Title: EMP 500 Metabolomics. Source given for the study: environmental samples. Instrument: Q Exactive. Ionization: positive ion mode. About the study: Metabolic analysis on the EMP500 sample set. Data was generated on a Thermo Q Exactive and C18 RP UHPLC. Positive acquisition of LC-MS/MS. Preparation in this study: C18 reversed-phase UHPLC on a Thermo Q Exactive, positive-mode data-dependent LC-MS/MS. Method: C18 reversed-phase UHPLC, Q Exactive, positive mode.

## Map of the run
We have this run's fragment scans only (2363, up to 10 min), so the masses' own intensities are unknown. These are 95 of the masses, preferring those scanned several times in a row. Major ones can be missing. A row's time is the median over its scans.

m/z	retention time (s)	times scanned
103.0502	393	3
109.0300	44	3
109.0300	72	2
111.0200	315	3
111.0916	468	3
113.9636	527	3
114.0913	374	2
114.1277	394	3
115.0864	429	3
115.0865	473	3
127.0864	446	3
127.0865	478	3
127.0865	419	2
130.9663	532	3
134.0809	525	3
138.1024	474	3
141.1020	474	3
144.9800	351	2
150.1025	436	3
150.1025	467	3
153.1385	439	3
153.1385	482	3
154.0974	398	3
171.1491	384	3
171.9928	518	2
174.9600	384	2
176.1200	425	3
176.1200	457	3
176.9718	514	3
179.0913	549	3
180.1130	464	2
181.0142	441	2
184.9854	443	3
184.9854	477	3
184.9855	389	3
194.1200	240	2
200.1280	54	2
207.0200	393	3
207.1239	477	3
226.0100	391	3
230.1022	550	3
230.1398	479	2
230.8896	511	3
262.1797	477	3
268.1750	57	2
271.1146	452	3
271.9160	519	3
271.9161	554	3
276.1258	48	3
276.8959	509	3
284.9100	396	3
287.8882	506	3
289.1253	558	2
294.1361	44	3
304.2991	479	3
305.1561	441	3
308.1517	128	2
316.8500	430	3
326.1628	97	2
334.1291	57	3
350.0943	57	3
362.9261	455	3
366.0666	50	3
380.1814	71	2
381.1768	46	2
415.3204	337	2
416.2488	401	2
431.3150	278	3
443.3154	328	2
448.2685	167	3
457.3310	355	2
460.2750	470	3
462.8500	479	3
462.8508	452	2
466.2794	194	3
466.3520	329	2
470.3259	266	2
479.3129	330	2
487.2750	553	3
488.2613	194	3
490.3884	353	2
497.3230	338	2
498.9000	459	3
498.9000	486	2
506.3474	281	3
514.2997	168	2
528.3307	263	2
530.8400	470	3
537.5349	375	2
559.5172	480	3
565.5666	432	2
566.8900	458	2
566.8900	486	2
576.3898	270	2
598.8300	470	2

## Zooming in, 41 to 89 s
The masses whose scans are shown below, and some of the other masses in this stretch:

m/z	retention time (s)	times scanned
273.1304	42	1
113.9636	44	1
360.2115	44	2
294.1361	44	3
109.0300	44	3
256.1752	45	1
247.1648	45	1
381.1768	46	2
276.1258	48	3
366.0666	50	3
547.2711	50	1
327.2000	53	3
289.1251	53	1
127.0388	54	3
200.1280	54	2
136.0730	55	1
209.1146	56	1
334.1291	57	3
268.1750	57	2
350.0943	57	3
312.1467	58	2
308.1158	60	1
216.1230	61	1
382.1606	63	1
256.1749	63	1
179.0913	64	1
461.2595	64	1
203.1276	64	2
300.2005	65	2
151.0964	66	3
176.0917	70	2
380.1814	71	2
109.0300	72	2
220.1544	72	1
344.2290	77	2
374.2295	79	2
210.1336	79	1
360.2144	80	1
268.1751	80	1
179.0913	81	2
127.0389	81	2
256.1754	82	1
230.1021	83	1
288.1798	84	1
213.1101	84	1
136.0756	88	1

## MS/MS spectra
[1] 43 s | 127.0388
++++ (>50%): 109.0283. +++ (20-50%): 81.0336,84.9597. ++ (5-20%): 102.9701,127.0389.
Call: Ion formula C6H7O3+; adduct and structure open. Confidence 1.00.
Fragment ions:
- 81.0336: C5H5O+ (loss of CH2O2)
- 109.0283: C6H5O2+ (loss of H2O)
- 127.0389: C6H7O3+ (precursor)

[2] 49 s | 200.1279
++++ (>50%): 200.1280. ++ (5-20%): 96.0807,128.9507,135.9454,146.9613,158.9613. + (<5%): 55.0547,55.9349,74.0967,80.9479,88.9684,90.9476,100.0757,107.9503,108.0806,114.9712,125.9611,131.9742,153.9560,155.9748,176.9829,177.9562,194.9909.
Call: Ion formula C10H18NO3+; adduct and structure open. This scan alone may not settle the call.

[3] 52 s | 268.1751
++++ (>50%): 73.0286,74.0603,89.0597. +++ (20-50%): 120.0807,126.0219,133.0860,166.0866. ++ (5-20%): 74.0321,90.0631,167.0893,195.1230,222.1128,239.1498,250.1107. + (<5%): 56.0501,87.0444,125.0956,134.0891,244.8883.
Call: Ion C11H26NO6+, likely [M+H]+ of C11H25NO6; structure open. Confidence 0.73.
Possible structures for C11H25NO6 [M+H]+ (probability):
- NCOCCOCCOCCOCCOCCO (in silico) (0.17)
- something else (0.83)
Fragment ions:
- 56.0501: C3H6N+
- 73.0286: C3H5O2+
- 74.0603: C3H8NO+
- 87.0444: C4H7O2+
- 89.0597: C4H9O2+
- 120.0807: C8H10N+
- 125.0956: C8H13O+
- 133.0860: C6H13O3+
- 166.0866: C9H12NO2+
- 195.1230: C8H19O5+ (loss of C3H7NO)
- 239.1498: C10H23O6+ (loss of CH3N)

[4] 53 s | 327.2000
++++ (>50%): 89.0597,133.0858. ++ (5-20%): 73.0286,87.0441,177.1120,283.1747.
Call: Likely heptaethylene glycol, OCCOCCOCCOCCOCCOCCOCCO (C14H30O8, [M+H]+). Confidence 0.74. Likely class: Organooxygen compounds.
Possible structures for C14H30O8 [M+H]+ (probability):
- heptaethylene glycol, OCCOCCOCCOCCOCCOCCOCCO (0.74)
- something else (0.26)
Fragment ions:
- 73.0286: C3H5O2+
- 87.0441: C4H7O2+
- 89.0597: C4H9O2+ (*CCOCCO)
- 133.0858: C6H13O3+ (*CCOCCOCCO)
- 177.1120: C8H17O4+ (*CCOCCOCCOCCO)
- 283.1747: C12H27O7+ (loss of C2H4O)

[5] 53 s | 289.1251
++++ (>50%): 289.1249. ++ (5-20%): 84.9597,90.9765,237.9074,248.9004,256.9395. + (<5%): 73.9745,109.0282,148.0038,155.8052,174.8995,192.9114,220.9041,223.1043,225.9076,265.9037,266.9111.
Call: Reads as inorganic or metal-containing ion. Confidence 0.80.

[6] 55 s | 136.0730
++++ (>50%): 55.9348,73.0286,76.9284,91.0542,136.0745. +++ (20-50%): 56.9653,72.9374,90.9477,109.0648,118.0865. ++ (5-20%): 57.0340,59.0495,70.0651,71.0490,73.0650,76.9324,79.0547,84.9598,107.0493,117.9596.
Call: Ion formula C6H11NNaO+; adduct and structure open. Another ion of the same compound would help confirm this.

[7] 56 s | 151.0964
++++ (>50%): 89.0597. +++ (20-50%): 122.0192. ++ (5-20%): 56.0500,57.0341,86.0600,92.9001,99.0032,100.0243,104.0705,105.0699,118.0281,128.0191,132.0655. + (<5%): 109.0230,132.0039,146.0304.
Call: Ion C6H15O4+, likely [M+H]+ of C6H14O4; structure open. Confidence 0.96.
Possible structures for C6H14O4 [M+H]+ (probability):
- Triethylene glycol, OCCOCCOCCO (0.56)
- something else (0.44)
Fragment ions:
- 57.0341: C3H5O+
- 89.0597: C4H9O2+ (loss of C2H6O2)

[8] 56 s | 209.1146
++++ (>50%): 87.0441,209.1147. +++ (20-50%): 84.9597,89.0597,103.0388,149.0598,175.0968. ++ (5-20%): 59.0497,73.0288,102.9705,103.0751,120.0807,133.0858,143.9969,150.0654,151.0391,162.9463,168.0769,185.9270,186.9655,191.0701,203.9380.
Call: Tentative composition C10H18NaO3+. Another ion of the same compound would help confirm this. Confidence 0.72.
Fragment ions:
- 59.0497: C3H7O+
- 73.0288: C3H5O2+
- 87.0441: C4H7O2+
- 89.0597: C4H9O2+
- 103.0388: C4H7O3+
- 103.0751: C5H11O2+
- 133.0858: C6H13O3+ (loss of C4H5Na)
- 209.1147: C10H18NaO3+ (precursor)

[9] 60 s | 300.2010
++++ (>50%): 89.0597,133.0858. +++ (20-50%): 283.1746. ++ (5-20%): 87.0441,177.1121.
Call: [M+NH4]+ of C12H26O7: Hexaethylene glycol, OCCOCCOCCOCCOCCOCCO. Confidence 0.94. Likely class: Organooxygen compounds.
Possible structures for C12H26O7 [M+NH4]+ (probability):
- Hexaethylene glycol, OCCOCCOCCOCCOCCOCCO (0.94)
- something else (0.06)
Fragment ions:
- 87.0441: C4H7O2+
- 89.0597: C4H9O2+ (*CCOCCO)
- 133.0858: C6H13O3+ (*CCOCCOCCO)
- 283.1746: C12H27O7+ (loss of NH3)

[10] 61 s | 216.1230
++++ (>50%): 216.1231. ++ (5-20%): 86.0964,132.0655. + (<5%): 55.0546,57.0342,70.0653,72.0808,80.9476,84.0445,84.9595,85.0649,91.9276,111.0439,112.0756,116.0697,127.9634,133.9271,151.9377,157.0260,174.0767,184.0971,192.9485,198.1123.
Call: Ion C10H18NO4+, likely [M+H]+ of C10H17NO4; structure open. Confidence 0.83.
Fragment ions:
- 55.0546: C4H7+
- 57.0342: C3H5O+
- 70.0653: C4H8N+
- 72.0808: C4H10N+
- 84.0445: C4H6NO+
- 85.0649: C5H9O+
- 86.0964: C5H12N+
- 111.0439: C6H7O2+
- 112.0756: C6H10NO+
- 116.0697: C5H10NO2+
- 132.0655: C5H10NO3+ (loss of C5H8O)
- 174.0767: C7H12NO4+ (loss of C3H6)
- 184.0971: C9H14NO3+ (loss of CH4O)
- 198.1123: C10H16NO3+ (loss of H2O)
- 216.1231: C10H18NO4+ (precursor)

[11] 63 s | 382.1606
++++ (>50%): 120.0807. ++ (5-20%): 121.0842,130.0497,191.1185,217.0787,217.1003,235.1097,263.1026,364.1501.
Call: Ion C17H24N3O7+, likely [M+H]+ of C17H23N3O7; structure open. Confidence 0.91.
Possible structures for C17H23N3O7 [M+H]+ (probability):
- Phe-Asp-Thr, CC(O)C(NC(=O)C(CC(=O)O)NC(=O)C(N)Cc1ccccc1)C(=O)O (0.17)
- something else (0.83)
Fragment ions:
- 120.0807: C8H10N+
- 130.0497: C5H8NO3+
- 191.1185: C11H15N2O+
- 235.1097: C15H13N3+•
- 263.1026: C13H15N2O4+
- 364.1501: C17H22N3O6+ (loss of H2O)

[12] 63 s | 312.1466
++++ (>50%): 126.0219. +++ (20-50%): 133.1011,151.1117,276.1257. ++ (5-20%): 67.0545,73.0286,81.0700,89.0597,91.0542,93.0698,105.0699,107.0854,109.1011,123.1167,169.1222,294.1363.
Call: Ion C12H26NO6S+, likely [M+H]+ of C12H25NO6S; structure open. Confidence 0.99. Likely class: Fatty Acyls.
Fragment ions:
- 67.0545: C5H7+
- 73.0286: C3H5O2+
- 81.0700: C6H9+
- 89.0597: C4H9O2+
- 91.0542: C7H7+
- 93.0698: C7H9+
- 105.0699: C8H9+
- 107.0854: C8H11+
- 109.1011: C8H13+
- 123.1167: C9H15+
- 126.0219: C2H8NO3S+
- 133.1011: C10H13+
- 151.1117: C10H15O+
- 169.1222: C10H17O2+
- 276.1257: C12H22NO4S+ (loss of 2 H2O)
- 294.1363: C12H24NO5S+ (loss of H2O)

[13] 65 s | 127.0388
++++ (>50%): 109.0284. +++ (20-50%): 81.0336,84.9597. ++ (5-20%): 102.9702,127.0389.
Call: Ion formula C6H7O3+; adduct and structure open. Confidence 1.00.
Fragment ions:
- 81.0336: C5H5O+ (loss of CH2O2)
- 109.0284: C6H5O2+ (loss of H2O)
- 127.0389: C6H7O3+ (precursor)

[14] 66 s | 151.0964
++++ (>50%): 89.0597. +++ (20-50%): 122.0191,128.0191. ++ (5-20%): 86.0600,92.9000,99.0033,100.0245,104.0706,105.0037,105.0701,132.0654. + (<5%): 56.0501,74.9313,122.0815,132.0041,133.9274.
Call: Ion C6H15O4+, likely [M+H]+ of C6H14O4; structure open. Confidence 0.97. Likely class: Organooxygen compounds.
Possible structures for C6H14O4 [M+H]+ (probability):
- Triethylene glycol, OCCOCCOCCO (0.56)
- something else (0.44)
Fragment ions:
- 89.0597: C4H9O2+ (loss of C2H6O2)

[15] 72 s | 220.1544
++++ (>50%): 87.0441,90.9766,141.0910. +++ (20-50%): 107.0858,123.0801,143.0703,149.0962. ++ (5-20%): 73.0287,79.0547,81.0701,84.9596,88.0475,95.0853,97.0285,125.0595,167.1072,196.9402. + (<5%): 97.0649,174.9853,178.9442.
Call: Ion C10H22NO4+, likely [M+NH4]+ of C10H18O4; structure open. Confidence 0.96.
Fragment ions:
- 73.0287: C3H5O2+
- 79.0547: C6H7+
- 81.0701: C6H9+
- 87.0441: C4H7O2+
- 95.0853: C7H11+
- 97.0285: C5H5O2+
- 97.0649: C6H9O+
- 107.0858: C8H11+
- 123.0801: C8H11O+
- 125.0595: C7H9O2+
- 141.0910: C8H13O2+
- 143.0703: C7H11O3+
- 149.0962: C10H13O+
- 167.1072: C10H15O2+ (loss of 2 H2O + NH3)

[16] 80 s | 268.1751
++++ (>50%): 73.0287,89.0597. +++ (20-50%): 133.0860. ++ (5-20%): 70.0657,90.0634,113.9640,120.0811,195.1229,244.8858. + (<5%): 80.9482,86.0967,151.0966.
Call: Ion C11H26NO6+, likely [M+NH4]+ of C11H22O6; structure open. Confidence 0.96.
Possible structures for C11H22O6 [M+NH4]+ (probability):
- CCOCCOCCOCCOCCOC=O (in silico) (0.10)
- 3-[2-[2-[2-(2-hydroxyethoxy)ethoxy]ethoxy]ethoxy]propanal, O=CCCOCCOCCOCCOCCO (0.09)
- 2-[2-[2-[2-(oxiran-2-ylmethoxy)ethoxy]ethoxy]ethoxy]ethanol, OCCOCCOCCOCCOCC1CO1 (0.04)
- something else (0.77)
Fragment ions:
- 73.0287: C3H5O2+
- 89.0597: C4H9O2+
- 133.0860: C6H13O3+
- 151.0966: C6H15O4+
- 195.1229: C8H19O5+ (loss of C3H7NO)

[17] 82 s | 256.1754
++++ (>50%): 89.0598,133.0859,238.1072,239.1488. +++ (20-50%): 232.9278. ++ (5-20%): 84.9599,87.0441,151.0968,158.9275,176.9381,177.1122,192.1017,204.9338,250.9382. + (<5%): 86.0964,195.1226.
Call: Ion formula C10H26NO6+; adduct and structure open. Another ion of the same compound would help confirm this. Confidence 0.96.
Fragment ions:
- 86.0964: C5H12N+
- 87.0441: C4H7O2+
- 89.0598: C4H9O2+
- 133.0859: C6H13O3+
- 151.0968: C6H15O4+
- 177.1122: C8H17O4+
- 195.1226: C8H19O5+ (loss of C2H7NO)
- 239.1488: C10H23O6+ (loss of NH3)

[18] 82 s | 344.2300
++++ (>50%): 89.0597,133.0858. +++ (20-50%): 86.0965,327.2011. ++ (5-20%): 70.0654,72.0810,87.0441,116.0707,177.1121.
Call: Ion formula C14H34NO8+; adduct and structure open. Confidence 1.00. Likely class: Organooxygen compounds.
Fragment ions:
- 87.0441: C4H7O2+
- 89.0597: C4H9O2+
- 133.0858: C6H13O3+
- 177.1121: C8H17O4+
- 327.2011: C14H31O8+ (loss of NH3)

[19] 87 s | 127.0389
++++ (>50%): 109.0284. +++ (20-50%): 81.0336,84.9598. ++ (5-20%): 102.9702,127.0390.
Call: Ion formula C6H7O3+; adduct and structure open. Confidence 1.00.
Fragment ions:
- 81.0336: C5H5O+ (loss of CH2O2)
- 109.0284: C6H5O2+ (loss of H2O)
- 127.0390: C6H7O3+ (precursor)

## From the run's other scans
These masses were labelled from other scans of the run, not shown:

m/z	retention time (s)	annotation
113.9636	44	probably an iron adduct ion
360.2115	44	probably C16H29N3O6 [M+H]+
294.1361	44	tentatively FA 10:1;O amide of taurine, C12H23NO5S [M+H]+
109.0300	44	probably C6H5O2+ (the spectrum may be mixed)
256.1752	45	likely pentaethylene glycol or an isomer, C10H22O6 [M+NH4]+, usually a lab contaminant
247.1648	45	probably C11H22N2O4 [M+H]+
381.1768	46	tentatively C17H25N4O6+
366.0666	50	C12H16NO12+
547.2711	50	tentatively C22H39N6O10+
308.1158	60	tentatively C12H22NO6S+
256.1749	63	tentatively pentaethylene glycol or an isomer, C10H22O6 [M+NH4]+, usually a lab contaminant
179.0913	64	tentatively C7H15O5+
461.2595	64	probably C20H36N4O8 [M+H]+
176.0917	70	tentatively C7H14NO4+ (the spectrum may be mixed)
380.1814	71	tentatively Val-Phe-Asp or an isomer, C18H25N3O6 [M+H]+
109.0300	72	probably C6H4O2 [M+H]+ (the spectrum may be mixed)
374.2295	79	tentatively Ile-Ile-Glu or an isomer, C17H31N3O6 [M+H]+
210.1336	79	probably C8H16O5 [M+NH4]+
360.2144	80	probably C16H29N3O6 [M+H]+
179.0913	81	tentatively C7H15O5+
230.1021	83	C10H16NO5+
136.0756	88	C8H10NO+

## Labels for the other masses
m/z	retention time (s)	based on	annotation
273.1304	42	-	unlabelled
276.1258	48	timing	probably [M+H-H2O]+ of the molecule that gives 294.1361 (tentatively FA 10:1;O amide of taurine)
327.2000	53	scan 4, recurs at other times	likely heptaethylene glycol, C14H30O8 [M+H]+, usually a lab contaminant (perhaps background, or a peak's tail)
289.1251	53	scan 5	probably an inorganic or metal-containing ion
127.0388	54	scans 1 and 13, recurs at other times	C6H7O3+ (perhaps background, or a peak's tail)
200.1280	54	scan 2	probably C10H18NO3+
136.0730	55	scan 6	probably C6H11NNaO+
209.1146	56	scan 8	tentatively C10H18NaO3+
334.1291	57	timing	probably [M+Na]+ of the molecule that gives 312.1467 (C12H25NO6S)
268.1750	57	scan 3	probably C11H25NO6 [M+H]+
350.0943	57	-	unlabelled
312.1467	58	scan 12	probably C12H25NO6S [M+H]+
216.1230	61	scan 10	probably C10H17NO4 [M+H]+
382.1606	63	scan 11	probably C17H23N3O7 [M+H]+
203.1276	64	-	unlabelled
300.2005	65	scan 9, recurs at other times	Hexaethylene glycol, C12H26O7 [M+NH4]+, usually a lab contaminant (perhaps background, or a peak's tail)
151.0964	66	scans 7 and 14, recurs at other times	probably C6H14O4 [M+H]+ (perhaps background, or a peak's tail)
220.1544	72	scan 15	probably C10H18O4 [M+NH4]+
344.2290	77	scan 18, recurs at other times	C14H34NO8+ (perhaps background, or a peak's tail)
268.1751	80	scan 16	probably C11H22O6 [M+NH4]+
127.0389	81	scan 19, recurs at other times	C6H7O3+ (perhaps background, or a peak's tail)
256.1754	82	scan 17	probably C10H26NO6+
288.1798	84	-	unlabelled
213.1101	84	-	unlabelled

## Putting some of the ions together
- At 44 s, 2 masses probably come from one molecule, tentatively FA 10:1;O amide of taurine (C12H23NO5S): 294.1361 [M+H]+ and 276.1258 [M+H-H2O]+.
- At 58 s, 2 masses probably come from one molecule, C12H25NO6S: 312.1467 [M+H]+ and 334.1291 [M+Na]+.